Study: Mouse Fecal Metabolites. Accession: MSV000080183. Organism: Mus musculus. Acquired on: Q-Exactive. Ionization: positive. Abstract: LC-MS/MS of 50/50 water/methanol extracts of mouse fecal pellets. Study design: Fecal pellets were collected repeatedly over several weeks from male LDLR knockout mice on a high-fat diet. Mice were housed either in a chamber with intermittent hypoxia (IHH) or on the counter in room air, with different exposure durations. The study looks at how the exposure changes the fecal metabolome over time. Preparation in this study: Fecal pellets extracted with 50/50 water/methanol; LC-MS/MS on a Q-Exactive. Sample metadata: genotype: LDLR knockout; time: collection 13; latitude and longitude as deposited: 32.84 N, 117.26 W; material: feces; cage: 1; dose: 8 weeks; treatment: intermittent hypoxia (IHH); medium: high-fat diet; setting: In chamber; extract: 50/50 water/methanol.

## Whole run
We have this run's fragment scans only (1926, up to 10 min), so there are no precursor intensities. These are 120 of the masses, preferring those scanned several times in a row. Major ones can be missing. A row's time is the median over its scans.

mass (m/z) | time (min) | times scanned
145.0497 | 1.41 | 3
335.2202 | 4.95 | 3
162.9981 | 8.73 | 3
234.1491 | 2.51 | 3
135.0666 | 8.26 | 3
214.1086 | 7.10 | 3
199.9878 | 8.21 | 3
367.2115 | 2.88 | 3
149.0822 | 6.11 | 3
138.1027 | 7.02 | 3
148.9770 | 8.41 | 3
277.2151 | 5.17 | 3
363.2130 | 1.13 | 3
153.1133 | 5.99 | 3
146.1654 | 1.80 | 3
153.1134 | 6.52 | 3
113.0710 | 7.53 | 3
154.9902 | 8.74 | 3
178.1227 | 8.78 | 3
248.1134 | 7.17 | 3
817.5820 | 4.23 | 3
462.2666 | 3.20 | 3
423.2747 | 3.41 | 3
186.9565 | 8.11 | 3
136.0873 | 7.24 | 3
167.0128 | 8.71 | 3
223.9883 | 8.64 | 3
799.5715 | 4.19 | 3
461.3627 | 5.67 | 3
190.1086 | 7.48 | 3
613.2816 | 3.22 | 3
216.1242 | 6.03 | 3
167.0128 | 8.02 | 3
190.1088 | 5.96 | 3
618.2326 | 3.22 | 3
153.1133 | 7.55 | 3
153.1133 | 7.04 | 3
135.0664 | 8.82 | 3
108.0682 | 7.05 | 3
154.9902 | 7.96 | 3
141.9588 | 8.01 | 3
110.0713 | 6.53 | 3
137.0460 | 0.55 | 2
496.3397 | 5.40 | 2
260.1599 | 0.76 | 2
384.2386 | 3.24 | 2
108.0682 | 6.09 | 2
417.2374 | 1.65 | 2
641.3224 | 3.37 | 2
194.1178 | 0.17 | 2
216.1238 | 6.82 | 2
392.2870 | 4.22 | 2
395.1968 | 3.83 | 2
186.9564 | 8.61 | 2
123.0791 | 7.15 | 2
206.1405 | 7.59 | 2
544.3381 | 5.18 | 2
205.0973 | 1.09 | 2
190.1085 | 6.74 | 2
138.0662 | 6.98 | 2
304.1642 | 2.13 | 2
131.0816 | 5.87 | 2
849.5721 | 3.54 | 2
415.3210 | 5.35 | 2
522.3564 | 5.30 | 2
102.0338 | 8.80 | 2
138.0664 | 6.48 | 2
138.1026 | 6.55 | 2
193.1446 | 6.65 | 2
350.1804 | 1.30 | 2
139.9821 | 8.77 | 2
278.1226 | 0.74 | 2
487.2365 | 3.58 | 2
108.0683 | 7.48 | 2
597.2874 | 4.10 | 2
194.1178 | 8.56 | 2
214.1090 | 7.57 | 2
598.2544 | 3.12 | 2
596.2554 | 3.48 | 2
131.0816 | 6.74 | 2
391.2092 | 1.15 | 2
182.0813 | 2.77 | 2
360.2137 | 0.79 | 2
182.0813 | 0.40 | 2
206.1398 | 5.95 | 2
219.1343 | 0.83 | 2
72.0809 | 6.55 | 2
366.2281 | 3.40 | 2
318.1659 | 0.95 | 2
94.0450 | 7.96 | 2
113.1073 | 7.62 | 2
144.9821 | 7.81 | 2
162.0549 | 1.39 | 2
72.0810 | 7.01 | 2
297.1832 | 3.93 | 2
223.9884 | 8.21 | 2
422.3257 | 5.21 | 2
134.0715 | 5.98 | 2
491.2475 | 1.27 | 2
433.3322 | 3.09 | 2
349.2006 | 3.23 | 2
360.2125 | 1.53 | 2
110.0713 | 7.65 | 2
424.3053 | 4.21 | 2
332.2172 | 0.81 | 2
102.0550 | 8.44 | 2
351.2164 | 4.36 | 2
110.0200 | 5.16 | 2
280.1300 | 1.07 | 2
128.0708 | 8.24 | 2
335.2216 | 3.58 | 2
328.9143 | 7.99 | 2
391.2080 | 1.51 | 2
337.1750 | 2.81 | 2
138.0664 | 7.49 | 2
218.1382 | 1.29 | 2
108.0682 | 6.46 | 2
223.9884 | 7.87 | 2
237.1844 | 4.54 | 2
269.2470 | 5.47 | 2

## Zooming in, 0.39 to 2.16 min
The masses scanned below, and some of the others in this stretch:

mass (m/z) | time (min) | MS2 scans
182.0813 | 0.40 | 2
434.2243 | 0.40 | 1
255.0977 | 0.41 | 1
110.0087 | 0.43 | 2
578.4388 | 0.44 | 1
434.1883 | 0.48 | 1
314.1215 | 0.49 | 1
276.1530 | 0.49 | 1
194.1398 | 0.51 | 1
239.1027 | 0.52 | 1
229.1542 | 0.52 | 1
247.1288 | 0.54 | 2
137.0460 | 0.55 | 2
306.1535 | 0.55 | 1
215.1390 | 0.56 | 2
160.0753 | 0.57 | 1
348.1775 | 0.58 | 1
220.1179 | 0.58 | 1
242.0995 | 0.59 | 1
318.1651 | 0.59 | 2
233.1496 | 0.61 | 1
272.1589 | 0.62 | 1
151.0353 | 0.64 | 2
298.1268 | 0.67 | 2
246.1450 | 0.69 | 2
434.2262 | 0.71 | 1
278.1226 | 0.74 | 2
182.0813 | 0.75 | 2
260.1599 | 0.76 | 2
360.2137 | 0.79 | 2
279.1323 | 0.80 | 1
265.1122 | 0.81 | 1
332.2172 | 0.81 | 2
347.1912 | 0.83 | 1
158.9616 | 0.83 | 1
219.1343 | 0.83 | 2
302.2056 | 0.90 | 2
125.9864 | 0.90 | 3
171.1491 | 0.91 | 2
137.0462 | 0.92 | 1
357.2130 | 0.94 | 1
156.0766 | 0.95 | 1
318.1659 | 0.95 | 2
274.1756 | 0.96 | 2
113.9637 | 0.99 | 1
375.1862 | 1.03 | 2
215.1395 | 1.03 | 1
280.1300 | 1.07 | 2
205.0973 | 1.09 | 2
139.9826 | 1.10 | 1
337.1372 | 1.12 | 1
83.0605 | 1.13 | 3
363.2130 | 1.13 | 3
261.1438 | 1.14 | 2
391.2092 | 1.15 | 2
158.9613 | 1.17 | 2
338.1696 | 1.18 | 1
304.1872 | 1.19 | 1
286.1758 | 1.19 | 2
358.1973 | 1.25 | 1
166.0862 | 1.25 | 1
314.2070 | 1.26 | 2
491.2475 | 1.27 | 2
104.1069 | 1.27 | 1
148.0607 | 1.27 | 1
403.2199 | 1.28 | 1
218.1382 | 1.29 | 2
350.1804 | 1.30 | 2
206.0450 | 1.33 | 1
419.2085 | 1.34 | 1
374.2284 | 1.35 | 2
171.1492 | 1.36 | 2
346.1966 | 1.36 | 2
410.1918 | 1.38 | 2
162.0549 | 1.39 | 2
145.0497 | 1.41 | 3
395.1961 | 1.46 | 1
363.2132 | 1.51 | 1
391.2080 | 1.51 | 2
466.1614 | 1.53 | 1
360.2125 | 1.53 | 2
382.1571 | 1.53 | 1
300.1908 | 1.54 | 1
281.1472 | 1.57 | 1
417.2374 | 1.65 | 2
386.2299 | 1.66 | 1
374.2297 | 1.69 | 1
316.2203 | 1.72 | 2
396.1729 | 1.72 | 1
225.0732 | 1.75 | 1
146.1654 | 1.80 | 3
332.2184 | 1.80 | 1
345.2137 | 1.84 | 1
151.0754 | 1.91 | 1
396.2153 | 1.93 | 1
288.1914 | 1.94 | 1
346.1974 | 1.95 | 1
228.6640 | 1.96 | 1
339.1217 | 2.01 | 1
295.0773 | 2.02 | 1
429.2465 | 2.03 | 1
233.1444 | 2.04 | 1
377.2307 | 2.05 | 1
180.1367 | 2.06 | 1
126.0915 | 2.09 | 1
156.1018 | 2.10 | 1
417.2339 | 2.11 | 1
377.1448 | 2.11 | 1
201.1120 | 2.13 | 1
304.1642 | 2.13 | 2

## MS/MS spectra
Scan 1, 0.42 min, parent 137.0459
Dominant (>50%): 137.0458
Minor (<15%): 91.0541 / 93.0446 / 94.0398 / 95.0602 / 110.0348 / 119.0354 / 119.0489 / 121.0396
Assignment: C5H5N4O+; most likely C5H4N4O as [M+H]+. No structure assigned.

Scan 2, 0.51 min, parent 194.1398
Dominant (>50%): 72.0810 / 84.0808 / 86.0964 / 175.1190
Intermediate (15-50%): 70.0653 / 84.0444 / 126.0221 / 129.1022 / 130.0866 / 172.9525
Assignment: Small ions: 86.0964 C5H12N+, 72.0810 C4H10N+. Possible markers: 86.0964 (leucine or isoleucine immonium). Candidate ion formulas, none certain: C8H20NO4+, score 0.11.

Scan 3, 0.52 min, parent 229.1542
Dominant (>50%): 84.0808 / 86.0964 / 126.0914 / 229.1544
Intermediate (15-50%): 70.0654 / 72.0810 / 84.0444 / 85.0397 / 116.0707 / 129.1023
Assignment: C11H21N2O3+; most likely C11H20N2O3 as [M+H]+. No structure assigned. Class: Carboxylic acids and derivatives.
Peak assignments: 70.0654 = C4H8N+ | 72.0810 = C4H10N+ | 84.0444 = C4H6NO+ | 84.0808 = C5H10N+ | 85.0397 = C3H5N2O+ | 86.0964 = C5H12N+ | 116.0707 = C5H10NO2+ | 126.0914 = C7H12NO+ | 129.1023 = C6H13N2O+ | 229.1544 = C11H21N2O3+ (precursor)

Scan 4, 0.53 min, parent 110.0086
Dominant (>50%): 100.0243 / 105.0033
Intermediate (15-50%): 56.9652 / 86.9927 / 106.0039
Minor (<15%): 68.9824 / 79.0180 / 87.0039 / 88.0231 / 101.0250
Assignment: Probably not a sample metabolite as such: magnesium adduct ion, MgC3H4NO2+.

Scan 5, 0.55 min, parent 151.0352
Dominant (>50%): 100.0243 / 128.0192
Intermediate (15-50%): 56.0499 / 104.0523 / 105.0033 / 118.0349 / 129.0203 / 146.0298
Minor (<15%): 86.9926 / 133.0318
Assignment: Probably not a sample metabolite as such: magnesium adduct ion, MgC5H7N2O2+. A better scan would help confirm this.

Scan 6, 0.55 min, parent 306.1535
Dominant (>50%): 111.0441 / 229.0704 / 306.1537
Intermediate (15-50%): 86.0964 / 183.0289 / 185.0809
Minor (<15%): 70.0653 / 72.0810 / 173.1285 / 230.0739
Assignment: Ion formula probably C13H24NO7+. A better scan would help confirm this.
Peak assignments: 70.0653 = C4H8N+ | 72.0810 = C4H10N+ | 86.0964 = C5H12N+ | 111.0441 = C6H7O2+ | 185.0809 = C9H13O4+ | 229.0704 = C10H13O6+ | 306.1537 = C13H24NO7+ (precursor)

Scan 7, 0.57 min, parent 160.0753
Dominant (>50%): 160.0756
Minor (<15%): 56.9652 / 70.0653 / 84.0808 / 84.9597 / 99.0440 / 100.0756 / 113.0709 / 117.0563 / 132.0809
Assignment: C10H10NO+; most likely C10H9NO as [M+H]+. No structure assigned.

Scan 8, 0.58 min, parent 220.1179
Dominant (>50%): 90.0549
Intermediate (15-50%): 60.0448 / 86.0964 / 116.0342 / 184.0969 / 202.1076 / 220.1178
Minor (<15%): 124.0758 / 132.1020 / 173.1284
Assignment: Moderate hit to pantothenic acid, CC(C)(CO)C(O)C(=O)NCCC(=O)O; C9H17NO5 as [M+H]+. The formula is firmer than the structure. (Organooxygen compounds).
Peak assignments: 86.0964 = C5H12N+ | 90.0549 = C3H8NO2+ | 116.0342 = C4H6NO3+ | 124.0758 = C7H10NO+ | 184.0969 = C9H14NO3+ (loss of 2 H2O) | 202.1076 = C9H16NO4+ (loss of H2O) | 220.1178 = C9H18NO5+ (precursor)

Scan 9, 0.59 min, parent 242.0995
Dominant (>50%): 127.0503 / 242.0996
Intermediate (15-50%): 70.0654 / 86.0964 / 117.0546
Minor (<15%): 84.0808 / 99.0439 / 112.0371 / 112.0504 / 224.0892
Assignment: Comes out with scan 8, and together they fit one molecule, C9H17NO5, as [M+H]+ there and [M+Na]+ here. The ion is then C9H17NNaO5+.

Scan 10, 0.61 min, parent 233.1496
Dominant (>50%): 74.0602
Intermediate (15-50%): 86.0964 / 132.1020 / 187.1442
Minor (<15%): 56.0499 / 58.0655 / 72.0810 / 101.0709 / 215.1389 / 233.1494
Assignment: C10H21N2O4+; most likely C10H20N2O4 as [M+H]+. No structure assigned. Class: Carboxylic acids and derivatives.
Peak assignments: 56.0499 = C3H6N+ | 72.0810 = C4H10N+ | 74.0602 = C3H8NO+ | 86.0964 = C5H12N+ | 101.0709 = C4H9N2O+ | 132.1020 = C6H14NO2+ | 187.1442 = C9H19N2O2+ (loss of CH2O2) | 215.1389 = C10H19N2O3+ (loss of H2O) | 233.1494 = C10H21N2O4+ (precursor)

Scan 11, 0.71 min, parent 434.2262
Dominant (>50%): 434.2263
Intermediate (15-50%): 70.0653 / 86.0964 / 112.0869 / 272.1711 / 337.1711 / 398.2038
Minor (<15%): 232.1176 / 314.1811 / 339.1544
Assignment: C17H32N5O8+; most likely C17H31N5O8 as [M+H]+. No structure assigned. A better scan would help confirm this.
Peak assignments: 70.0653 = C4H8N+ | 86.0964 = C5H12N+ | 112.0869 = C5H10N3+ | 232.1176 = C10H18NO5+ | 272.1711 = C11H22N5O3+ | 337.1711 = C12H25N4O7+ (loss of C5H7NO) | 339.1544 = C16H23N2O6+ | 398.2038 = C17H28N5O6+ (loss of 2 H2O) | 434.2263 = C17H32N5O8+ (precursor)

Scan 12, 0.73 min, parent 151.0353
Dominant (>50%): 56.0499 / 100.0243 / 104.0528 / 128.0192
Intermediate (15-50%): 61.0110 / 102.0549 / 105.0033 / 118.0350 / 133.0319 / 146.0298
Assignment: Probably not a sample metabolite as such: magnesium adduct ion, MgC5H7N2O2+. A better scan would help confirm this.

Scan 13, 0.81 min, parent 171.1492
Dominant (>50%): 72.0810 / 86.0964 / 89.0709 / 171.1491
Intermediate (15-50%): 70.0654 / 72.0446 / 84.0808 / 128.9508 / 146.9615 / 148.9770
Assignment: C9H19N2O+; most likely C9H18N2O as [M+H]+. No structure assigned.
Peak assignments: 70.0654 = C4H8N+ | 72.0446 = C3H6NO+ (loss of C6H13N) | 72.0810 = C4H10N+ (loss of C5H9NO) | 84.0808 = C5H10N+ (loss of C4H9NO) | 86.0964 = C5H12N+ (loss of C4H7NO) | 89.0709 = C3H9N2O+ (loss of C6H10) | 171.1491 = C9H19N2O+ (precursor)

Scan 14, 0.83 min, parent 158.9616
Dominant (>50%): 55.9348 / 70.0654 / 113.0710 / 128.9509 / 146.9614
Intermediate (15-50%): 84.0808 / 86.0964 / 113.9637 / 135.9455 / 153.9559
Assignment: Reads as salt cluster ion.

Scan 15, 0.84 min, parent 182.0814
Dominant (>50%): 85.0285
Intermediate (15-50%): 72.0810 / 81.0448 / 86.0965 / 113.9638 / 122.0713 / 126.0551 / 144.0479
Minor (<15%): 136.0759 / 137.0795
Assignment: C9H12NO3+; most likely C9H11NO3 as [M+H]+. No structure assigned.

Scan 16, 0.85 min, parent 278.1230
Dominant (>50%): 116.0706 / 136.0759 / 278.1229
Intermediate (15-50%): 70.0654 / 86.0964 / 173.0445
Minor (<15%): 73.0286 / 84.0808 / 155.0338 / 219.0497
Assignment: Ion formula probably C11H20NO7+.
Peak assignments: 70.0654 = C4H8N+ | 73.0286 = C3H5O2+ | 84.0808 = C5H10N+ | 86.0964 = C5H12N+ | 116.0706 = C5H10NO2+ | 136.0759 = C8H10NO+ | 173.0445 = C7H9O5+ | 219.0497 = C8H11O7+ (loss of C3H9N) | 278.1229 = C11H20NO7+ (precursor)

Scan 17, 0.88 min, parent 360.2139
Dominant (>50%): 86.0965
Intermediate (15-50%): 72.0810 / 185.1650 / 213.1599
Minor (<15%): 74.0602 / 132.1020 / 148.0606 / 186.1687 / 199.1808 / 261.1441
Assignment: [M+H]+ of C16H29N3O6; a weak lead is Leu-Val-Glu, CC(C)CC(N)C(=O)NC(C(=O)NC(CCC(=O)O)C(=O)O)C(C)C or something close to it. Class: Polypeptides.
Peak assignments: 72.0810 = C4H10N+ | 74.0602 = C3H8NO+ | 86.0965 = C5H12N+ | 132.1020 = C6H14NO2+ | 148.0606 = C5H10NO4+ | 185.1650 = C10H21N2O+ | 199.1808 = C11H23N2O+ | 213.1599 = C11H21N2O2+ | 261.1441 = C11H21N2O5+ (loss of C5H9NO)
Ranked candidates for C16H29N3O6 [M+H]+: Leu-Val-Glu, CC(C)CC(N)C(=O)NC(C(=O)NC(CCC(=O)O)C(=O)O)C(C)C 8% | Val-Leu-Glu, CC(C)CC(NC(=O)C(N)C(C)C)C(=O)NC(CCC(=O)O)C(=O)O 6% | something else 86%

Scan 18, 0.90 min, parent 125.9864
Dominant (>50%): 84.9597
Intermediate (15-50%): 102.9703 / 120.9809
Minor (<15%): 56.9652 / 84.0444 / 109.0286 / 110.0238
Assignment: Probably not a sample metabolite as such: calcium adduct ion, CaC3H4NO2+.

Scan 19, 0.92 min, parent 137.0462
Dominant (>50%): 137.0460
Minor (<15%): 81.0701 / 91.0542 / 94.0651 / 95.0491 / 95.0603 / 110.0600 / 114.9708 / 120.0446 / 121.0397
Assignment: Ion formula probably C5H5N4O+. A better scan would help confirm this.

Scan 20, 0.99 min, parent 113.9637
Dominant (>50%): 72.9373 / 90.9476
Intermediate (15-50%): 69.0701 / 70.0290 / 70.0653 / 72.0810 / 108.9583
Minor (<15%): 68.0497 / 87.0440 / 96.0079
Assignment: Probably not a sample metabolite as such: iron adduct ion, FeC2H4NO+.

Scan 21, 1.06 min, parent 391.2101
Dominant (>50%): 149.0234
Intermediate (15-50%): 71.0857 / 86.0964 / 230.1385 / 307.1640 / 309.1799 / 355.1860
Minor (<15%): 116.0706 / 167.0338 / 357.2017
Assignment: C17H31N2O8+; most likely C17H30N2O8 as [M+H]+. No structure assigned. A better scan would help confirm this.
Peak assignments: 71.0857 = C5H11+ | 86.0964 = C5H12N+ | 116.0706 = C5H10NO2+ | 149.0234 = C8H5O3+ | 167.0338 = C8H7O4+ | 230.1385 = C11H20NO4+ | 307.1640 = C16H23N2O4+ | 309.1799 = C16H25N2O4+ | 355.1860 = C17H27N2O6+ (loss of 2 H2O)

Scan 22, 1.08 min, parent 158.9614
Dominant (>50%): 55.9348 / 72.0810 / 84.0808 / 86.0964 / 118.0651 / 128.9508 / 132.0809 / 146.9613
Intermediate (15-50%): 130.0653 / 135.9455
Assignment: Reads as salt cluster ion.

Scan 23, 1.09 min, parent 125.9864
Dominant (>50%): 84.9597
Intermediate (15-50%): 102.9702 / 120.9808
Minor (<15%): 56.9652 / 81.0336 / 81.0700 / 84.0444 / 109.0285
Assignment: Probably not a sample metabolite as such: calcium adduct ion, CaC3H4NO2+.

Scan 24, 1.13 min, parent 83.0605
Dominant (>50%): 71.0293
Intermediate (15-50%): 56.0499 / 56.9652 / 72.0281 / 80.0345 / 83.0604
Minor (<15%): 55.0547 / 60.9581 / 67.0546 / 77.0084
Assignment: Ion formula probably C4H7N2+. The call may need more than this one scan. Some main peaks are unassigned, so the spectrum may be mixed.

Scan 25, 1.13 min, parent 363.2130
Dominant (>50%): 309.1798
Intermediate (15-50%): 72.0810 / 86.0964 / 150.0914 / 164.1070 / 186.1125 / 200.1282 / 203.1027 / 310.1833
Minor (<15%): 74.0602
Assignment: C16H31N2O7+; most likely C16H30N2O7 as [M+H]+. No structure assigned.
Peak assignments: 72.0810 = C4H10N+ | 74.0602 = C3H8NO+ | 86.0964 = C5H12N+ | 150.0914 = C9H12NO+ | 164.1070 = C10H14NO+ | 186.1125 = C9H16NO3+ | 200.1282 = C10H18NO3+ | 203.1027 = C8H15N2O4+ | 309.1798 = C16H25N2O4+ (loss of 3 H2O)

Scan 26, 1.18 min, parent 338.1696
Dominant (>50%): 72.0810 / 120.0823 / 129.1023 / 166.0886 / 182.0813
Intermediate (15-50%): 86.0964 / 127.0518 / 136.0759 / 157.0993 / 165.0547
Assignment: [M+H]+ of C16H23N3O5; a weak lead is Val-Gly-Tyr, CC(C)C(N)C(=O)NCC(=O)NC(Cc1ccc(O)cc1)C(=O)O or something close to it.
Peak assignments: 72.0810 = C4H10N+ | 86.0964 = C5H12N+ | 129.1023 = C6H13N2O+ | 136.0759 = C8H10NO+ | 165.0547 = C9H9O3+ | 182.0813 = C9H12NO3+
Ranked candidates for C16H23N3O5 [M+H]+: Val-Gly-Tyr, CC(C)C(N)C(=O)NCC(=O)NC(Cc1ccc(O)cc1)C(=O)O 34% | Gly-Val-Tyr, CC(C)C(NC(=O)CN)C(=O)NC(Cc1ccc(O)cc1)C(=O)O 8% | something else 58%

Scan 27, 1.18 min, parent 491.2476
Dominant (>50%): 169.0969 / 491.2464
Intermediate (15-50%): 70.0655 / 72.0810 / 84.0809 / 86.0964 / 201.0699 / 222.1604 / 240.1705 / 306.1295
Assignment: Small ions: 86.0964 C5H12N+, 84.0809 C5H10N+, 72.0810 C4H10N+, 70.0655 C4H8N+. Possible markers: 86.0964 (leucine or isoleucine immonium), 84.0809 (lysine or pipecolate immonium), 70.0655 (proline immonium).

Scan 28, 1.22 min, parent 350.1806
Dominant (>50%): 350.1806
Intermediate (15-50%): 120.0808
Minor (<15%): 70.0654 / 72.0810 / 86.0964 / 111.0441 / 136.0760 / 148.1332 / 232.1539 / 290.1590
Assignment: Ion formula probably C15H28NO8+.
Peak assignments: 70.0654 = C4H8N+ | 72.0810 = C4H10N+ | 86.0964 = C5H12N+ | 111.0441 = C6H7O2+ | 120.0808 = C8H10N+ | 136.0760 = C8H10NO+ | 148.1332 = C7H18NO2+ | 232.1539 = C11H22NO4+ | 290.1590 = C13H24NO6+ (loss of C2H4O2) | 350.1806 = C15H28NO8+ (precursor)

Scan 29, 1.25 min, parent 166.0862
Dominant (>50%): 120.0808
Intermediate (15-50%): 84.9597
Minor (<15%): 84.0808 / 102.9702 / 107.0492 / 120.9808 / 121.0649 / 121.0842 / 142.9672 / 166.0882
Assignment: [M+H]+ of C9H11NO2, probably Phenylalanine, NC(Cc1ccccc1)C(=O)O.
Peak assignments: 84.0808 = C5H10N+ (loss of C4H2O2) | 107.0492 = C7H7O+ (loss of C2H5NO) | 120.0808 = C8H10N+ phenylalanine immonium | 121.0649 = C8H9O+ (loss of CH3NO) | 166.0882 = C9H12NO2+ (precursor)
Ranked candidates for C9H11NO2 [M+H]+: Phenylalanine, NC(Cc1ccccc1)C(=O)O 80% | something else 20%

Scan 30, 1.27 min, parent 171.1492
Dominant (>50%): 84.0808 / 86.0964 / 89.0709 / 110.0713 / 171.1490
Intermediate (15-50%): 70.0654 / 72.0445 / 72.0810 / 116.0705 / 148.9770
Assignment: C9H19N2O+; most likely C9H18N2O as [M+H]+. No structure assigned.
Peak assignments: 70.0654 = C4H8N+ | 72.0445 = C3H6NO+ (loss of C6H13N) | 72.0810 = C4H10N+ (loss of C5H9NO) | 84.0808 = C5H10N+ (loss of C4H9NO) | 86.0964 = C5H12N+ (loss of C4H7NO) | 89.0709 = C3H9N2O+ (loss of C6H10) | 171.1490 = C9H19N2O+ (precursor)

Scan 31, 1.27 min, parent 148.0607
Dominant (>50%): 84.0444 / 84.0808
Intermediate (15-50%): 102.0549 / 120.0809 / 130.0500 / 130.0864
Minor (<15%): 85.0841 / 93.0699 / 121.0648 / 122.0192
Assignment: [M+H]+ of C5H9NO4: glutamic acid, NC(CCC(=O)O)C(=O)O.

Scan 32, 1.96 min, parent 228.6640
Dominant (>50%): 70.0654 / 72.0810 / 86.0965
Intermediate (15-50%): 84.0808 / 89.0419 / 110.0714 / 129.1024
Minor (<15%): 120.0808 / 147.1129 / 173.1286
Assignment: No annotation.

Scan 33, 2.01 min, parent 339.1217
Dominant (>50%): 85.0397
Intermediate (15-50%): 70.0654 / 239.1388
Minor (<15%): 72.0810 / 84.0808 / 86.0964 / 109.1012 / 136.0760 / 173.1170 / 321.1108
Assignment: Candidate ion formulas, none certain: C12H23N2O7S+, score 0.54. If right, neutral C12H22N2O7S, [M+H]+. If C12H23N2O7S+: assigned product ions: 321.1108 C12H21N2O6S+, 239.1388 C12H19N2O3+, 173.1170 C9H17O3+, 136.0760 C8H10NO+, 109.1012 C8H13+, 86.0964 C5H12N+, 85.0397 C3H5N2O+, 84.0808 C5H10N+, 72.0810 C4H10N+, 70.0654 C4H8N+.

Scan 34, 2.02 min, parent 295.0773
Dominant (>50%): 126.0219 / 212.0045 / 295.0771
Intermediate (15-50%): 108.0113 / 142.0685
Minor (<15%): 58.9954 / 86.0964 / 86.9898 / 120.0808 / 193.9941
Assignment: C10H19N2O4S2+; most likely C10H18N2O4S2 as [M+H]+. No structure assigned. Class: Carboxylic acids and derivatives.
Peak assignments: 58.9954 = C2H3S+ | 86.0964 = C5H12N+ | 86.9898 = C3H3OS+ | 108.0113 = C2H6NO2S+ | 120.0808 = C8H10N+ | 126.0219 = C2H8NO3S+ | 142.0685 = C7H12NS+ | 193.9941 = C5H8NO3S2+ | 212.0045 = C5H10NO4S2+ (loss of C5H9N) | 295.0771 = C10H19N2O4S2+ (precursor)
Ranked candidates for C10H18N2O4S2 [M+H]+: CCC(C)C1=NC(C(=O)NCCS(=O)(=O)O)CS1 48% | something else 52%

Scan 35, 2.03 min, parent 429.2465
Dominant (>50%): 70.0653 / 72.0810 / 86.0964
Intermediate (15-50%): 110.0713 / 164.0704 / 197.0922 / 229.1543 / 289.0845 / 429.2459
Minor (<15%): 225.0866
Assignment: Small ions: 86.0964 C5H12N+, 72.0810 C4H10N+, 70.0653 C4H8N+. Possible markers: 86.0964 (leucine or isoleucine immonium), 70.0653 (proline immonium).

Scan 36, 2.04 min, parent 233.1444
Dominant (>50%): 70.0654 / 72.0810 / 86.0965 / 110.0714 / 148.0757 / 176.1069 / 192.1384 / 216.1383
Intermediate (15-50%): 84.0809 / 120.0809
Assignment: Small ions: 86.0965 C5H12N+, 84.0809 C5H10N+, 72.0810 C4H10N+, 70.0654 C4H8N+. Possible markers: 86.0965 (leucine or isoleucine immonium), 84.0809 (lysine or pipecolate immonium), 70.0654 (proline immonium).

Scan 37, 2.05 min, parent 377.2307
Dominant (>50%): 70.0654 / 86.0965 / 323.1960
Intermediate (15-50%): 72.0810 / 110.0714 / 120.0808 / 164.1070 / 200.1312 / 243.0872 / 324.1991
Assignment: Ion formula probably C17H33N2O7+. A better scan would help confirm this.
Peak assignments: 70.0654 = C4H8N+ | 72.0810 = C4H10N+ | 86.0965 = C5H12N+ | 120.0808 = C8H10N+ | 164.1070 = C10H14NO+ | 200.1312 = C13H16N2+• | 323.1960 = C17H27N2O4+ (loss of 3 H2O)

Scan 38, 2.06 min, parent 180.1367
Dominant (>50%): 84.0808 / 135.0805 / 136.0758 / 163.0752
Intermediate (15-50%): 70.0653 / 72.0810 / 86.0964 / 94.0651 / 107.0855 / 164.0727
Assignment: Ion formula probably C11H18NO+. May be an in-source fragment.
Peak assignments: 70.0653 = C4H8N+ | 72.0810 = C4H10N+ | 84.0808 = C5H10N+ (loss of C6H8O) | 86.0964 = C5H12N+ (loss of C6H6O) | 94.0651 = C6H8N+ (loss of C5H10O) | 107.0855 = C8H11+ (loss of C3H7NO) | 135.0805 = C9H11O+ (loss of C2H7N) | 136.0758 = C8H10NO+ (loss of C3H8)

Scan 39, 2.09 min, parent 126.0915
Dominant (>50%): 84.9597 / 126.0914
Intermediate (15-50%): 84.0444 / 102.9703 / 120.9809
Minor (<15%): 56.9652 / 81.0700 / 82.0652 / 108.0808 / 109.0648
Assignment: Composition C7H12NO+; not identified further. Some main peaks are unassigned, so the spectrum may be mixed.

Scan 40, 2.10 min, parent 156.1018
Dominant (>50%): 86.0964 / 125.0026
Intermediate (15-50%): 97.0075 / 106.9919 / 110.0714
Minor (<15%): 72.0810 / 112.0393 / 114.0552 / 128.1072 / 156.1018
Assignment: Composition C8H14NO2+; not identified further. Some main peaks are unassigned, so the spectrum may be mixed.

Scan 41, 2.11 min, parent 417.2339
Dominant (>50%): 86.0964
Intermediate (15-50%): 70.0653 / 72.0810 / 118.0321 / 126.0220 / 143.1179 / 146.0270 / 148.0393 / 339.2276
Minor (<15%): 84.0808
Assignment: C18H33N4O7+; most likely C18H32N4O7 as [M+H]+. No structure assigned. A better scan would help confirm this.
Peak assignments: 70.0653 = C4H8N+ | 72.0810 = C4H10N+ | 84.0808 = C5H10N+ | 86.0964 = C5H12N+ | 143.1179 = C7H15N2O+ | 148.0393 = C8H6NO2+

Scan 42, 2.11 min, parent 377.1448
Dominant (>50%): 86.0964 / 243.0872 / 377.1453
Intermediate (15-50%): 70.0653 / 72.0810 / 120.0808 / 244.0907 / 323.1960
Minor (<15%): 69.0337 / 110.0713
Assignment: [M+H]+ of C17H20N4O6, probably Riboflavin, Cc1cc2nc3c(=O)[nH]c(=O)nc-3n(CC(O)C(O)C(O)CO)c2cc1C. Class: Pteridines and derivatives.
Peak assignments: 69.0337 = C4H5O+ | 70.0653 = C4H8N+ | 72.0810 = C4H10N+ | 86.0964 = C5H12N+ | 110.0713 = C5H8N3+ | 120.0808 = C8H10N+ | 377.1453 = C17H21N4O6+ (precursor)
Ranked candidates for C17H20N4O6 [M+H]+: Riboflavin, Cc1cc2nc3c(=O)[nH]c(=O)nc-3n(CC(O)C(O)C(O)CO)c2cc1C 82% | Cc1cc2nc3[nH]c(=O)n(CC(O)C(O)C(O)CO)c(=O)c3nc2cc1C 4% | something else 14%

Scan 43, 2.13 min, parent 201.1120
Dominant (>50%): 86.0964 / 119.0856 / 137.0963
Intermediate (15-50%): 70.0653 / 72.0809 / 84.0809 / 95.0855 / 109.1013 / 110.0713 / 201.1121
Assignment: Precursor loses CH2O2 + H2O to 137.0963. Small ions: 109.1013 C8H13+, 95.0855 C7H11+, 84.0809 C5H10N+, 72.0809 C4H10N+, 70.0653 C4H8N+. Possible markers: 84.0809 (lysine or pipecolate immonium), 70.0653 (proline immonium).

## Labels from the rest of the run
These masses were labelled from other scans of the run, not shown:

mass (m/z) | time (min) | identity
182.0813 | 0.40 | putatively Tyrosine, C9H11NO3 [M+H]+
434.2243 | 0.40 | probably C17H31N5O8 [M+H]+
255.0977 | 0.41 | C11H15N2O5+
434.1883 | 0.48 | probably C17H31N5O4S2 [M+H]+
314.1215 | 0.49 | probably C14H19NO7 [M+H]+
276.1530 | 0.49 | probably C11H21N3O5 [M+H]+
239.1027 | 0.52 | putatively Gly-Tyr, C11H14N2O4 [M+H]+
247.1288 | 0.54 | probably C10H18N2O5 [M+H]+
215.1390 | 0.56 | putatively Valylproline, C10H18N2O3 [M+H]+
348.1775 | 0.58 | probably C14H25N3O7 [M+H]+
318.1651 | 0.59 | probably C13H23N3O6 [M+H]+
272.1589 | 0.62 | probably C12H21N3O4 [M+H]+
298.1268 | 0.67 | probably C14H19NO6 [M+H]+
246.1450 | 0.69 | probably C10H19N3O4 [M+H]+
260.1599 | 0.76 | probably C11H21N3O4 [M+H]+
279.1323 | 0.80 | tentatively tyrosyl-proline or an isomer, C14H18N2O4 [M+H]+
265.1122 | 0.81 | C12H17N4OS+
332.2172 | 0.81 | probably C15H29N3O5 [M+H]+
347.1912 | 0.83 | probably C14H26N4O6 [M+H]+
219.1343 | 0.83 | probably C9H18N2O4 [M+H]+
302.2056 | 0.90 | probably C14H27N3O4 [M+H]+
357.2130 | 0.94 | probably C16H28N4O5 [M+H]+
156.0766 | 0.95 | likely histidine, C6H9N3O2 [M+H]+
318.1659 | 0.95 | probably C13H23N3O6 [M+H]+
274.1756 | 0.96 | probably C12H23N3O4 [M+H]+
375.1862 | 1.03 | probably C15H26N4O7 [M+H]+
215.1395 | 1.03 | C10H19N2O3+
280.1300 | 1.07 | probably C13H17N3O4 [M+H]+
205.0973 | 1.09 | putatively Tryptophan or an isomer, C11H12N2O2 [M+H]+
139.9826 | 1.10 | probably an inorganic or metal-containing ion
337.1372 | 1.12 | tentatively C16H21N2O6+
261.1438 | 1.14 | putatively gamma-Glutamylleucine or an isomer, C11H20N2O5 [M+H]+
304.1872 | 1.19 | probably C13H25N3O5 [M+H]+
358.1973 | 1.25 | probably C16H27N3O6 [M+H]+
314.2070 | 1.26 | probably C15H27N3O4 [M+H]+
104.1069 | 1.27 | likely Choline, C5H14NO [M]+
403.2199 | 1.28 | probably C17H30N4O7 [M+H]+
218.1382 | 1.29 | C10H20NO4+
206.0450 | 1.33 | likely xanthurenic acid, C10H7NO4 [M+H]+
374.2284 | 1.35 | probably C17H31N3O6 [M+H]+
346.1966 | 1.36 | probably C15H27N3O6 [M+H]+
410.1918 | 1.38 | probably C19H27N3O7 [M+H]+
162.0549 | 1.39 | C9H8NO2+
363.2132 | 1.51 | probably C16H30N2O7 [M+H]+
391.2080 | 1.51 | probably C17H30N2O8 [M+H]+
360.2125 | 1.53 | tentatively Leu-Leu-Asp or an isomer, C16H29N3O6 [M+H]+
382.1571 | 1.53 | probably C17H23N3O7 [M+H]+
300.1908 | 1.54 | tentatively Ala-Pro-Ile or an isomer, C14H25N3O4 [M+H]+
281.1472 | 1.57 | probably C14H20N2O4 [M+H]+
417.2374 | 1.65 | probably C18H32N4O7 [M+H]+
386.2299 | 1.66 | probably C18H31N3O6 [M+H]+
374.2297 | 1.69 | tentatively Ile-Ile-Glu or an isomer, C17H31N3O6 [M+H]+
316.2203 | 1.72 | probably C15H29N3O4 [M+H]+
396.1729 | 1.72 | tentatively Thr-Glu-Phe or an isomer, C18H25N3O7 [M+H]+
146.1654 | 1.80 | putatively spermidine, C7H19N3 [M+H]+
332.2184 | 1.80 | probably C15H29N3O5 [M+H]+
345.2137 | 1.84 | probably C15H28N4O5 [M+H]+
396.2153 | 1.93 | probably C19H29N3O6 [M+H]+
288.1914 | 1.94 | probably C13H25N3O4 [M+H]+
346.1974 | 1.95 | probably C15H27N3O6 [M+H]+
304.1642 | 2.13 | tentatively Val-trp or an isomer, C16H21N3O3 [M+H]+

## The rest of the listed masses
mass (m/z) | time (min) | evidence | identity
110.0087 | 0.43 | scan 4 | probably a magnesium adduct ion
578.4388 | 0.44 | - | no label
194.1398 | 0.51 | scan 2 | no label
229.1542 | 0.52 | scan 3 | probably C11H20N2O3 [M+H]+
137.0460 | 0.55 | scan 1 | probably C5H4N4O [M+H]+
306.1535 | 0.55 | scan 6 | tentatively C13H24NO7+
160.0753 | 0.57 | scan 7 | probably C10H9NO [M+H]+
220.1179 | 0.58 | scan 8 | tentatively pantothenic acid or an isomer, C9H17NO5 [M+H]+
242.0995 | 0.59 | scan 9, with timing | probably [M+Na]+ of the molecule that gives 220.1179 (tentatively pantothenic acid or an isomer)
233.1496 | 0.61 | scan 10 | probably C10H20N2O4 [M+H]+
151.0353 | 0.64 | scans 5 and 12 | probably a magnesium adduct ion
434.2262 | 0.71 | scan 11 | probably C17H31N5O8 [M+H]+
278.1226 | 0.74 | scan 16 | tentatively C11H20NO7+
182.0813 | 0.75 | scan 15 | probably C9H11NO3 [M+H]+
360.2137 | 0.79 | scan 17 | tentatively Leu-Val-Glu or an isomer, C16H29N3O6 [M+H]+
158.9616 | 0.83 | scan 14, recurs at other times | probably a salt cluster ion (perhaps background, or a peak's tail)
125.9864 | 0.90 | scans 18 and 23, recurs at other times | probably a calcium adduct ion (perhaps background, or a peak's tail)
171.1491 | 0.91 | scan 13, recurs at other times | probably C9H18N2O [M+H]+ (perhaps background, or a peak's tail)
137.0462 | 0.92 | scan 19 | tentatively C5H5N4O+
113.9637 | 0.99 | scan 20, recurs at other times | probably an iron adduct ion (perhaps background, or a peak's tail)
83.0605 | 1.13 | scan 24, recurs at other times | tentatively C4H7N2+ (the spectrum may be mixed) (perhaps background, or a peak's tail)
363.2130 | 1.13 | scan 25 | probably C16H30N2O7 [M+H]+
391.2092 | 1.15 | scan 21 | probably C17H30N2O8 [M+H]+
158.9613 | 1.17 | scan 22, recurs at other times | probably a salt cluster ion (perhaps background, or a peak's tail)
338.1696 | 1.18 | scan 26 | tentatively Val-Gly-Tyr or an isomer, C16H23N3O5 [M+H]+
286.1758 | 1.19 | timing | probably [M+H-H2O]+ of the molecule that gives 304.1872 (C13H25N3O5)
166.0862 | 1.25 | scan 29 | likely Phenylalanine, C9H11NO2 [M+H]+
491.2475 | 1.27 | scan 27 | no label
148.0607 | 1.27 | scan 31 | likely glutamic acid, C5H9NO4 [M+H]+
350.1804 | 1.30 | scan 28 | tentatively C15H28NO8+
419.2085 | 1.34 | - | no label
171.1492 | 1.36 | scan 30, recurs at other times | probably C9H18N2O [M+H]+ (perhaps background, or a peak's tail)
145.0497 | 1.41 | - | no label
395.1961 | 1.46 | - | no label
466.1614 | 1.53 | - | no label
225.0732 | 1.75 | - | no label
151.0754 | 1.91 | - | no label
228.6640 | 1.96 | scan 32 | no label
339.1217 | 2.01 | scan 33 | no label
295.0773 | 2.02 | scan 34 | probably C10H18N2O4S2 [M+H]+
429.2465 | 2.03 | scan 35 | no label
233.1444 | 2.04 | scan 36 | no label
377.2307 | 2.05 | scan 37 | tentatively C17H33N2O7+
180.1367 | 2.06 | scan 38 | tentatively C11H18NO+
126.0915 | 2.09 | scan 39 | probably C7H12NO+ (the spectrum may be mixed)
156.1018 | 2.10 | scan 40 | probably C8H14NO2+ (the spectrum may be mixed)
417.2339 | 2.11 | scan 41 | probably C18H32N4O7 [M+H]+
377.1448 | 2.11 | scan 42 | likely Riboflavin, C17H20N4O6 [M+H]+
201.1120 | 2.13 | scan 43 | no label

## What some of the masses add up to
- At 0.58 min, 2 masses probably come from one molecule, tentatively pantothenic acid or an isomer (C9H17NO5): 220.1179 [M+H]+ and 242.0995 [M+Na]+.
- At 1.19 min, 2 masses probably come from one molecule, C13H25N3O5: 304.1872 [M+H]+ and 286.1758 [M+H-H2O]+.